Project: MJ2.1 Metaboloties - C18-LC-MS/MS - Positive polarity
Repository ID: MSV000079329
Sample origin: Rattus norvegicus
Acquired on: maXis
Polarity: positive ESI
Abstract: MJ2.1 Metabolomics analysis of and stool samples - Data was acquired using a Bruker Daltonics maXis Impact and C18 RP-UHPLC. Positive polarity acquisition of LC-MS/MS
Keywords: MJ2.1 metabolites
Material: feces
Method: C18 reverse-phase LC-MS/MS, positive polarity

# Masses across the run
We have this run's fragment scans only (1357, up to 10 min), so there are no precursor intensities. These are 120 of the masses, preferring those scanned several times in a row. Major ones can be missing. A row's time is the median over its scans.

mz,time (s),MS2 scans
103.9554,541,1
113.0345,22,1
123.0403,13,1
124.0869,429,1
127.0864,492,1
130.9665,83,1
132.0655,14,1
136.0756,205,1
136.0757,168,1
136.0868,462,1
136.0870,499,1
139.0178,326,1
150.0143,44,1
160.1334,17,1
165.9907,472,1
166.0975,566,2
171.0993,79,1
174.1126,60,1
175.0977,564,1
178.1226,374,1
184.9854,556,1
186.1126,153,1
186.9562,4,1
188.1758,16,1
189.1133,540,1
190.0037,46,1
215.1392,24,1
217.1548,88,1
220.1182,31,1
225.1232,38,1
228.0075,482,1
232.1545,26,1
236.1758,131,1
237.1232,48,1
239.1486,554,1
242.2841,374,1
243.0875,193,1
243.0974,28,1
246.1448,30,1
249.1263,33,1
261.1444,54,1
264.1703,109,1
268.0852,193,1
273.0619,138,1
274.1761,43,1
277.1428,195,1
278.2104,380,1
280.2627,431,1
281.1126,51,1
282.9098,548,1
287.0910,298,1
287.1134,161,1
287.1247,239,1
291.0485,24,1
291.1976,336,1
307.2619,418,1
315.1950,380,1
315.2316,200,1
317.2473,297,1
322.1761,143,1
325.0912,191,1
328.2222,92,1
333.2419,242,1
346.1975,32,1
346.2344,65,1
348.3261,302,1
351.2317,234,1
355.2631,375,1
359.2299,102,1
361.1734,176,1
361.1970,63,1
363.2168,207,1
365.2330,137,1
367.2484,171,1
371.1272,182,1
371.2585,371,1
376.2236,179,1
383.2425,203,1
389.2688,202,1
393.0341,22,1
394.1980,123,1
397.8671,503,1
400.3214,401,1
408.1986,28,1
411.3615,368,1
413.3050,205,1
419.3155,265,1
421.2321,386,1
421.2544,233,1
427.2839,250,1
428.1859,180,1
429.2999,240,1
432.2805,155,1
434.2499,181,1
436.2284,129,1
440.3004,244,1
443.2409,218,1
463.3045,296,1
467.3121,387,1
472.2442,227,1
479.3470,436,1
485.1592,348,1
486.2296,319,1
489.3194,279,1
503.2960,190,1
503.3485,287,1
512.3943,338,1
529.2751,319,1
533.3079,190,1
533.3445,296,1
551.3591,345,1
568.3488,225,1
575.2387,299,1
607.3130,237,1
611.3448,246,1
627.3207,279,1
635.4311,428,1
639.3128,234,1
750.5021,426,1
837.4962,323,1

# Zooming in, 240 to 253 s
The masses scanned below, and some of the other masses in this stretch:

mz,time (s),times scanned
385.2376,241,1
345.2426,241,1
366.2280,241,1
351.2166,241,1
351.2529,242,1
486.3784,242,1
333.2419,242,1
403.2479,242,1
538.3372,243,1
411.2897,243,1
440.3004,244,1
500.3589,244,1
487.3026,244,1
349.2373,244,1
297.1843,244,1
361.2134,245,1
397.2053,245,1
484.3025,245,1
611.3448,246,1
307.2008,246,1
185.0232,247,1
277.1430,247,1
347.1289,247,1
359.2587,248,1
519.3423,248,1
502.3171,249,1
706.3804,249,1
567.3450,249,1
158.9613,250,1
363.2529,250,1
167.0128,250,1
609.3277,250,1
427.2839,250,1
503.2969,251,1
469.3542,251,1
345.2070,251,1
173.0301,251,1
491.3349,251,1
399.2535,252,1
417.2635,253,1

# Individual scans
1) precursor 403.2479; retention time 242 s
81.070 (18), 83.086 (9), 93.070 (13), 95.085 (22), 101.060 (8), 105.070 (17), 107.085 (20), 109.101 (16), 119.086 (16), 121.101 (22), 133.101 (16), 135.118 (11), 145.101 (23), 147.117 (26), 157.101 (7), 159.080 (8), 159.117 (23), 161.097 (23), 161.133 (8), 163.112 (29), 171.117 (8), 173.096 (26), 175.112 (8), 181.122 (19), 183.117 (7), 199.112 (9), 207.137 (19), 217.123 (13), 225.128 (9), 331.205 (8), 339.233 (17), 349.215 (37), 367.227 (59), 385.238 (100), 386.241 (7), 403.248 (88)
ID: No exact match. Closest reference: Gitoxigenin, CC12CCC(O)CC1CCC1C2CCC2(C)C(C3=CC(=O)OC3)C(O)CC12O ([M+H-H2O]+ 373.2373), shifted by +30.0106 (+CH2O). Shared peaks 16, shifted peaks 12. That gives C24H35O5+. The formula is firmer than the structure.
Assigned peaks:
- m/z 403.248 precursor
- m/z 385.238 C24H33O4+ (loss of H2O)
- m/z 367.227 C24H31O3+ (loss of 2 H2O)
- m/z 349.215 C24H29O2+ (loss of 3 H2O)
- m/z 339.233 C23H31O2+ (loss of CH2O2 + H2O)
- m/z 225.128 C16H17O+
- m/z 199.112 C14H15O+
- m/z 183.117 C14H15+
- m/z 175.112 C12H15O+
- m/z 173.096 C12H13O+
- m/z 171.117 C13H15+
- m/z 163.112 C11H15O+
- m/z 161.133 C12H17+
- m/z 161.097 C11H13O+
- m/z 159.117 C12H15+
- m/z 159.080 C11H11O+
- m/z 157.101 C12H13+
- m/z 147.117 C11H15+
- m/z 145.101 C11H13+
- m/z 135.118 C10H15+
- m/z 133.101 C10H13+
- m/z 121.101 C9H13+
- m/z 119.086 C9H11+
- m/z 109.101 C8H13+
- m/z 107.085 C8H11+
- m/z 105.070 C8H9+
- m/z 95.085 C7H11+
- m/z 93.070 C7H9+
- m/z 81.070 C6H9+

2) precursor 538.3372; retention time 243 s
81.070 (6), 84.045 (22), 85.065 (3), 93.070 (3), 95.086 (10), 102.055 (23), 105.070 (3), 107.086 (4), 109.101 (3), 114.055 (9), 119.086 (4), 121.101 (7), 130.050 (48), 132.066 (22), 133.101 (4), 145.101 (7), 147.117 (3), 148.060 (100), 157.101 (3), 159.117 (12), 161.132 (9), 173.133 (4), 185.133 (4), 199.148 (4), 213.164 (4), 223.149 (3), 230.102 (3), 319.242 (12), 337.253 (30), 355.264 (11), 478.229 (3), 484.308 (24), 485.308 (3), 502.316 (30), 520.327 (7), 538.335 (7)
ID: C29H48NO8+; most likely C29H47NO8 as [M+H]+. No structure assigned.
Assigned peaks:
- m/z 538.335 precursor
- m/z 520.327 C29H46NO7+ (loss of H2O)
- m/z 502.316 C29H44NO6+ (loss of 2 H2O)
- m/z 484.308 C29H42NO5+ (loss of 3 H2O)
- m/z 355.264 C24H35O2+
- m/z 161.132 C12H17+
- m/z 159.117 C12H15+
- m/z 148.060 C5H10NO4+
- m/z 145.101 C11H13+
- m/z 132.066 C5H10NO3+
- m/z 130.050 C5H8NO3+
- m/z 121.101 C9H13+
- m/z 114.055 C5H8NO2+
- m/z 102.055 C4H8NO2+
- m/z 95.086 C7H11+
- m/z 84.045 C4H6NO+
- m/z 81.070 C6H9+

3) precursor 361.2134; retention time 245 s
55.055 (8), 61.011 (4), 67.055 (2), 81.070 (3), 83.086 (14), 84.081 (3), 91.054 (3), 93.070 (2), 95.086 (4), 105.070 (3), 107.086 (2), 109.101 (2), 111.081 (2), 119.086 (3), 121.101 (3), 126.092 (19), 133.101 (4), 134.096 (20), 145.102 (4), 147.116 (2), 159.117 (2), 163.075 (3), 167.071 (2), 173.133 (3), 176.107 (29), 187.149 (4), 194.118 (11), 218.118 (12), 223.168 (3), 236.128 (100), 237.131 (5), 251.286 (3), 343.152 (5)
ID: Best ion formula, uncertain: C20H29N2O4+. A better scan would help confirm this.
Assigned peaks:
- m/z 236.128 C13H18NO3+
- m/z 218.118 C13H16NO2+
- m/z 194.118 C11H16NO2+
- m/z 176.107 C11H14NO+
- m/z 134.096 C9H12N+
- m/z 126.092 C7H12NO+
- m/z 83.086 C6H11+
- m/z 55.055 C4H7+

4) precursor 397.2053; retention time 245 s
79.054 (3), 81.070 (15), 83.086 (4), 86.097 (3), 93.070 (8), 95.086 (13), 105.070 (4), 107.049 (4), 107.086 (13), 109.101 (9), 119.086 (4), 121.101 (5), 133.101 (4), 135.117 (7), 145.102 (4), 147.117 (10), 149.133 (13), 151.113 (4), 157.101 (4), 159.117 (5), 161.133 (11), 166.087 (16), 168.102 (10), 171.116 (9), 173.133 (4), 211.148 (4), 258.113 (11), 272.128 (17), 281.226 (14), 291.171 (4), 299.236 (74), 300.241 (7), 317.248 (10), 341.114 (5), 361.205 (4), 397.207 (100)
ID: Mass differences fit SO3 to 317.248. By mass alone: 171.116 C13H15+, 168.102 C9H14NO2+, 166.087 C9H12NO2+, 161.133 C12H17+, 159.117 C12H15+, 149.133 C11H17+, 147.117 C11H15+, 145.102 C11H13+, 135.117 C10H15+, 133.101 C10H13+, 121.101 C9H13+, 109.101 C8H13+, 107.086 C8H11+, 107.049 C7H7O+, 105.070 C8H9+, 95.086 C7H11+, 93.070 C7H9+, 83.086 C6H11+, 81.070 C6H9+.

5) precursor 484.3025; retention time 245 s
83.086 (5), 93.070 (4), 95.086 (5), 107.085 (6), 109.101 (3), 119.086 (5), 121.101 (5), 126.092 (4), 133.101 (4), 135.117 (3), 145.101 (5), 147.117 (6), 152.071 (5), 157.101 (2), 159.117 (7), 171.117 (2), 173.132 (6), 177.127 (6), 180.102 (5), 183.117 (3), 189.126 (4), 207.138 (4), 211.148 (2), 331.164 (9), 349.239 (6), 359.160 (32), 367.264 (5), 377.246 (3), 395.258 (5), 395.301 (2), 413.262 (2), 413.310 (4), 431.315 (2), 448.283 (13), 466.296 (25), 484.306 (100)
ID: Mass differences fit 2 H2O to 448.283. By mass alone: 173.132 C13H17+, 171.117 C13H15+, 159.117 C12H15+, 157.101 C12H13+, 152.071 C8H10NO2+, 147.117 C11H15+, 145.101 C11H13+, 135.117 C10H15+, 133.101 C10H13+, 126.092 C7H12NO+, 121.101 C9H13+, 119.086 C9H11+, 109.101 C8H13+, 107.085 C8H11+, 95.086 C7H11+, 93.070 C7H9+, 83.086 C6H11+.

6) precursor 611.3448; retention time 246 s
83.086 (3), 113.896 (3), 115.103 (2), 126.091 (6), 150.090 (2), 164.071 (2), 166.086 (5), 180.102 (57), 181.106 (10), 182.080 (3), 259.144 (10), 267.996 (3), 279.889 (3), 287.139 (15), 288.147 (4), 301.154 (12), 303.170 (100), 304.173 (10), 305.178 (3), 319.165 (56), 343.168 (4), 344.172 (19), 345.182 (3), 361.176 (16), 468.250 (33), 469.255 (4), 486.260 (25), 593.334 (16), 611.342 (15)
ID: C33H47N4O7+; most likely C33H46N4O7 as [M+H]+. No structure assigned. Likely class: Tetrapyrroles and derivatives.
Assigned peaks:
- m/z 611.342 precursor
- m/z 593.334 C33H45N4O6+ (loss of H2O)
- m/z 486.260 C26H36N3O6+
- m/z 468.250 C26H34N3O5+
- m/z 361.176 C19H25N2O5+
- m/z 344.172 C16H26NO7+
- m/z 319.165 C17H23N2O4+
- m/z 303.170 C17H23N2O3+
- m/z 301.154 C17H21N2O3+
- m/z 287.139 C16H19N2O3+
- m/z 259.144 C15H19N2O2+
- m/z 180.102 C10H14NO2+
- m/z 166.086 C9H12NO2+
- m/z 126.091 C7H12NO+

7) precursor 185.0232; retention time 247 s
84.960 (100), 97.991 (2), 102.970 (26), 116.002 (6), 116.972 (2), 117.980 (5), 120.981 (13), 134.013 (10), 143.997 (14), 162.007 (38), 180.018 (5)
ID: Likely calcium adduct ion: CaC5H9N2O3+.

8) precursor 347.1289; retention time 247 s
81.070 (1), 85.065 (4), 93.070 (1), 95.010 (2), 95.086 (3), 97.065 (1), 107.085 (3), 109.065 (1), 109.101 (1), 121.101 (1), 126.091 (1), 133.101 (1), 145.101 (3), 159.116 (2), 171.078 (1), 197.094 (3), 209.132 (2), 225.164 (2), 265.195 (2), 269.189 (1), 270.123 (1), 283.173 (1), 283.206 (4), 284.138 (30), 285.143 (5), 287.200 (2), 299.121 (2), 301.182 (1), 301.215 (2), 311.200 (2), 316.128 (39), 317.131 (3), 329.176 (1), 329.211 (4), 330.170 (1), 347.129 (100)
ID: By mass alone: 159.116 C12H15+, 145.101 C11H13+, 107.085 C8H11+, 95.086 C7H11+.

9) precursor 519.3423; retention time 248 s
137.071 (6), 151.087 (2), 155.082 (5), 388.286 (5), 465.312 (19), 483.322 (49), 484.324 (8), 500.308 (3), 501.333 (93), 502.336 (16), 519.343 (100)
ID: C29H47N2O6+; most likely C29H46N2O6 as [M+H]+. No structure assigned. A better scan would help confirm this.
Assigned peaks:
- m/z 519.343 precursor
- m/z 501.333 C29H45N2O5+ (loss of H2O)
- m/z 483.322 C29H43N2O4+ (loss of 2 H2O)
- m/z 465.312 C29H41N2O3+ (loss of 3 H2O)
- m/z 388.286 C24H38NO3+
- m/z 155.082 C7H11N2O2+
- m/z 137.071 C7H9N2O+

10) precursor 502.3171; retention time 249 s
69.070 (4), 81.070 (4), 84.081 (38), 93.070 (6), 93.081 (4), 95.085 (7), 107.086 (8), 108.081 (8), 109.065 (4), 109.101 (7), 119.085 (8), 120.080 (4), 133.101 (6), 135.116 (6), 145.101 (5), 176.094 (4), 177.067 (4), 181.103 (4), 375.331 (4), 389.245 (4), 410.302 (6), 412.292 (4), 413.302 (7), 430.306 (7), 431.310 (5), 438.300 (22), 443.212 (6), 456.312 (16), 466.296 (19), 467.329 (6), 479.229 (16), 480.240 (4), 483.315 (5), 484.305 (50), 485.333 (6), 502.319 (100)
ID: Best ion formula, uncertain: C29H44NO6+.
Assigned peaks:
- m/z 502.319 precursor
- m/z 484.305 C29H42NO5+ (loss of H2O)
- m/z 466.296 C29H40NO4+ (loss of 2 H2O)
- m/z 456.312 C28H42NO4+ (loss of CH2O2)
- m/z 438.300 C28H40NO3+ (loss of CH2O2 + H2O)
- m/z 430.306 C27H42O4+•
- m/z 145.101 C11H13+
- m/z 135.116 C10H15+
- m/z 133.101 C10H13+
- m/z 120.080 C8H10N+
- m/z 119.085 C9H11+
- m/z 109.101 C8H13+
- m/z 109.065 C7H9O+
- m/z 108.081 C7H10N+
- m/z 107.086 C8H11+
- m/z 95.085 C7H11+
- m/z 93.070 C7H9+
- m/z 84.081 C5H10N+
- m/z 81.070 C6H9+
- m/z 69.070 C5H9+

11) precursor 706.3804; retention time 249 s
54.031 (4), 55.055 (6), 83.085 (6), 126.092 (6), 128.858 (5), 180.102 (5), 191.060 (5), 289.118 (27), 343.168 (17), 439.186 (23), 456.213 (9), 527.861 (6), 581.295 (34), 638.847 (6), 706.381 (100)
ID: By mass alone: 126.092 C7H12NO+, 83.085 C6H11+, 55.055 C4H7+.

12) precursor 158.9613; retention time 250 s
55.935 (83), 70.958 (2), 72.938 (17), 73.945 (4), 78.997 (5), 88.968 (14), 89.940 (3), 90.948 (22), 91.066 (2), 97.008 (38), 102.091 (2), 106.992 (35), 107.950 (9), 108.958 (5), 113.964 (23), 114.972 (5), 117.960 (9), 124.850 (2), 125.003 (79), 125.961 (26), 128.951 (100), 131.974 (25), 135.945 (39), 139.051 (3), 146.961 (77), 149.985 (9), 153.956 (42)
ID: Reads as salt cluster ion.

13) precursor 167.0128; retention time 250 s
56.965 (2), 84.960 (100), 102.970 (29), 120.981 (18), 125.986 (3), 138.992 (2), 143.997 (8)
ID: Reads as inorganic or metal-containing ion.

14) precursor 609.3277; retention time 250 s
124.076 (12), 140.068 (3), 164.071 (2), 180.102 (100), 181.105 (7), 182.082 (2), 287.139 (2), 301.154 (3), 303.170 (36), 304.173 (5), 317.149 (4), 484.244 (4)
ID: C33H45N4O7+; most likely C33H44N4O7 as [M+H]+. No structure assigned.
Assigned peaks:
- m/z 484.244 C26H34N3O6+
- m/z 317.149 C17H21N2O4+
- m/z 303.170 C17H23N2O3+
- m/z 180.102 C10H14NO2+
- m/z 124.076 C7H10NO+

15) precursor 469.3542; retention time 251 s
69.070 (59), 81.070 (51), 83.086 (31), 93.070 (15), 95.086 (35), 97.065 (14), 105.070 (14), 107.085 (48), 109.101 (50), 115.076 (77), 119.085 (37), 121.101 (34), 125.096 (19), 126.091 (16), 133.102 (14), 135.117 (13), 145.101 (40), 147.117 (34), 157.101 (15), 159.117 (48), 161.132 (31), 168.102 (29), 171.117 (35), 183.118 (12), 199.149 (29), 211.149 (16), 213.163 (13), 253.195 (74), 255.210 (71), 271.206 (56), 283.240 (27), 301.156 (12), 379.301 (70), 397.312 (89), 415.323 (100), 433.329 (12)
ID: C27H49O6+; most likely C27H48O6 as [M+H]+. No structure assigned. A better scan would help confirm this.
Assigned peaks:
- m/z 415.323 C27H43O3+ (loss of 3 H2O)
- m/z 397.312 C27H41O2+
- m/z 379.301 C27H39O+
- m/z 255.210 C19H27+
- m/z 253.195 C19H25+
- m/z 213.163 C16H21+
- m/z 211.149 C16H19+
- m/z 199.149 C15H19+
- m/z 183.118 C14H15+
- m/z 171.117 C13H15+
- m/z 161.132 C12H17+
- m/z 159.117 C12H15+
- m/z 157.101 C12H13+
- m/z 147.117 C11H15+
- m/z 145.101 C11H13+
- m/z 135.117 C10H15+
- m/z 133.102 C10H13+
- m/z 125.096 C8H13O+
- m/z 121.101 C9H13+
- m/z 119.085 C9H11+
- m/z 115.076 C6H11O2+
- m/z 109.101 C8H13+
- m/z 107.085 C8H11+
- m/z 105.070 C8H9+
- m/z 97.065 C6H9O+
- m/z 95.086 C7H11+
- m/z 93.070 C7H9+
- m/z 83.086 C6H11+
- m/z 81.070 C6H9+
- m/z 69.070 C5H9+

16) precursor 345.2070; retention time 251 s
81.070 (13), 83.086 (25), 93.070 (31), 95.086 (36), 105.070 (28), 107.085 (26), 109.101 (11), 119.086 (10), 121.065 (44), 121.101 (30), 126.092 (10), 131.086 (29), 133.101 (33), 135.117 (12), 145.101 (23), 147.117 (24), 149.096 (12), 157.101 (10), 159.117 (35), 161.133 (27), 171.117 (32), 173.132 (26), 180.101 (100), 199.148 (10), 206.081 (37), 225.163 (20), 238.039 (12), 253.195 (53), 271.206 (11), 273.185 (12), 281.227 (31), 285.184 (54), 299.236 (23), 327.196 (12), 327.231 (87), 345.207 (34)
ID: Ion formula C21H29O4+; adduct and structure open. May be an in-source fragment.
Assigned peaks:
- m/z 345.207 precursor
- m/z 327.196 C21H27O3+ (loss of H2O)
- m/z 285.184 C19H25O2+ (loss of C2H4O2)
- m/z 273.185 C18H25O2+ (loss of C3H4O2)
- m/z 271.206 C19H27O+ (loss of C2H2O3)
- m/z 253.195 C19H25+ (loss of C2H4O4)
- m/z 225.163 C17H21+
- m/z 199.148 C15H19+
- m/z 173.132 C13H17+
- m/z 171.117 C13H15+
- m/z 161.133 C12H17+
- m/z 159.117 C12H15+
- m/z 157.101 C12H13+
- m/z 149.096 C10H13O+
- m/z 147.117 C11H15+
- m/z 145.101 C11H13+
- m/z 135.117 C10H15+
- m/z 133.101 C10H13+
- m/z 131.086 C10H11+
- m/z 121.101 C9H13+
- m/z 121.065 C8H9O+
- m/z 119.086 C9H11+
- m/z 109.101 C8H13+
- m/z 107.085 C8H11+
- m/z 105.070 C8H9+
- m/z 95.086 C7H11+
- m/z 93.070 C7H9+
- m/z 83.086 C6H11+
- m/z 81.070 C6H9+

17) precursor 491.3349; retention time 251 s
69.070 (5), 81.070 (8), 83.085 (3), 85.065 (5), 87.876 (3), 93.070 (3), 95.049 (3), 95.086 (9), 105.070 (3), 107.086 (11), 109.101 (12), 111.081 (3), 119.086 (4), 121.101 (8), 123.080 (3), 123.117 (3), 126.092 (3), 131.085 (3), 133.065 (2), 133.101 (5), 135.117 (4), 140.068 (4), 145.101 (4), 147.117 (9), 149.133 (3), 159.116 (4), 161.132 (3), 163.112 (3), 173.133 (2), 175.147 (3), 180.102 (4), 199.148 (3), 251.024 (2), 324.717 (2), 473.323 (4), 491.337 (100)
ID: Comes out with scan 15, and together they fit one molecule, C27H48O6, as [M+H]+ there and [M+Na]+ here. So this ion is probably C27H48NaO6+.
Assigned peaks:
- m/z 491.337 precursor
- m/z 473.323 C27H46NaO5+ (loss of H2O)
- m/z 199.148 C15H19+
- m/z 173.133 C13H17+
- m/z 163.112 C11H15O+
- m/z 161.132 C12H17+
- m/z 159.116 C12H15+
- m/z 149.133 C11H17+
- m/z 147.117 C11H15+
- m/z 145.101 C11H13+
- m/z 135.117 C10H15+
- m/z 133.101 C10H13+
- m/z 133.065 C9H9O+
- m/z 131.085 C10H11+
- m/z 123.117 C9H15+
- m/z 123.080 C8H11O+
- m/z 121.101 C9H13+
- m/z 119.086 C9H11+
- m/z 111.081 C7H11O+
- m/z 109.101 C8H13+
- m/z 107.086 C8H11+
- m/z 105.070 C8H9+
- m/z 95.086 C7H11+
- m/z 95.049 C6H7O+
- m/z 93.070 C7H9+
- m/z 85.065 C5H9O+
- m/z 83.085 C6H11+
- m/z 81.070 C6H9+
- m/z 69.070 C5H9+

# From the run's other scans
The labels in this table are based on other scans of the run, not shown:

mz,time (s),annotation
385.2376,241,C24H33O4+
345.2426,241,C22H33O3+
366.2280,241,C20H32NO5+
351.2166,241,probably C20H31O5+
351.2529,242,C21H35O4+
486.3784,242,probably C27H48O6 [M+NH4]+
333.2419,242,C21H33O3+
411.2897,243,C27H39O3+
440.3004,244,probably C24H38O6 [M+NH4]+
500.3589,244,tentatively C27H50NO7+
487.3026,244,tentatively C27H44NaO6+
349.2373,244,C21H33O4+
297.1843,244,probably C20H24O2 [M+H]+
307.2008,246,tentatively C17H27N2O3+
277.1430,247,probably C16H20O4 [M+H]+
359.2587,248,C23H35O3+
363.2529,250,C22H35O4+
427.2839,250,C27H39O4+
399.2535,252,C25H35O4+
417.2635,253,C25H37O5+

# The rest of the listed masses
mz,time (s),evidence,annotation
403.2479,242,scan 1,C24H35O5+
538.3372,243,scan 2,probably C29H47NO8 [M+H]+
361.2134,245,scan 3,tentatively C20H29N2O4+
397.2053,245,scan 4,unlabelled
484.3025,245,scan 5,unlabelled
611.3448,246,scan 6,probably C33H46N4O7 [M+H]+
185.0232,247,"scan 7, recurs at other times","probably a calcium adduct ion (perhaps background, or a peak's tail)"
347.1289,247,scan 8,unlabelled
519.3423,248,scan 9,probably C29H46N2O6 [M+H]+
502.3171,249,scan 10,tentatively C29H44NO6+
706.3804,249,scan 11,unlabelled
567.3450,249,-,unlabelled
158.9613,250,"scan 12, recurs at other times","probably a salt cluster ion (perhaps background, or a peak's tail)"
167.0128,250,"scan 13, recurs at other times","probably an inorganic or metal-containing ion (perhaps background, or a peak's tail)"
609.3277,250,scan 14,probably C33H44N4O7 [M+H]+
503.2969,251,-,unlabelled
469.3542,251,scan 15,probably C27H48O6 [M+H]+
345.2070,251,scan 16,probably C21H29O4+
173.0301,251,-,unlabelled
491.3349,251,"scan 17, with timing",probably [M+Na]+ of the molecule that gives 469.3542 (C27H48O6)

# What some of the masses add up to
- At 251 s, 2 masses probably come from one molecule, C27H48O6: 469.3542 [M+H]+ and 491.3349 [M+Na]+.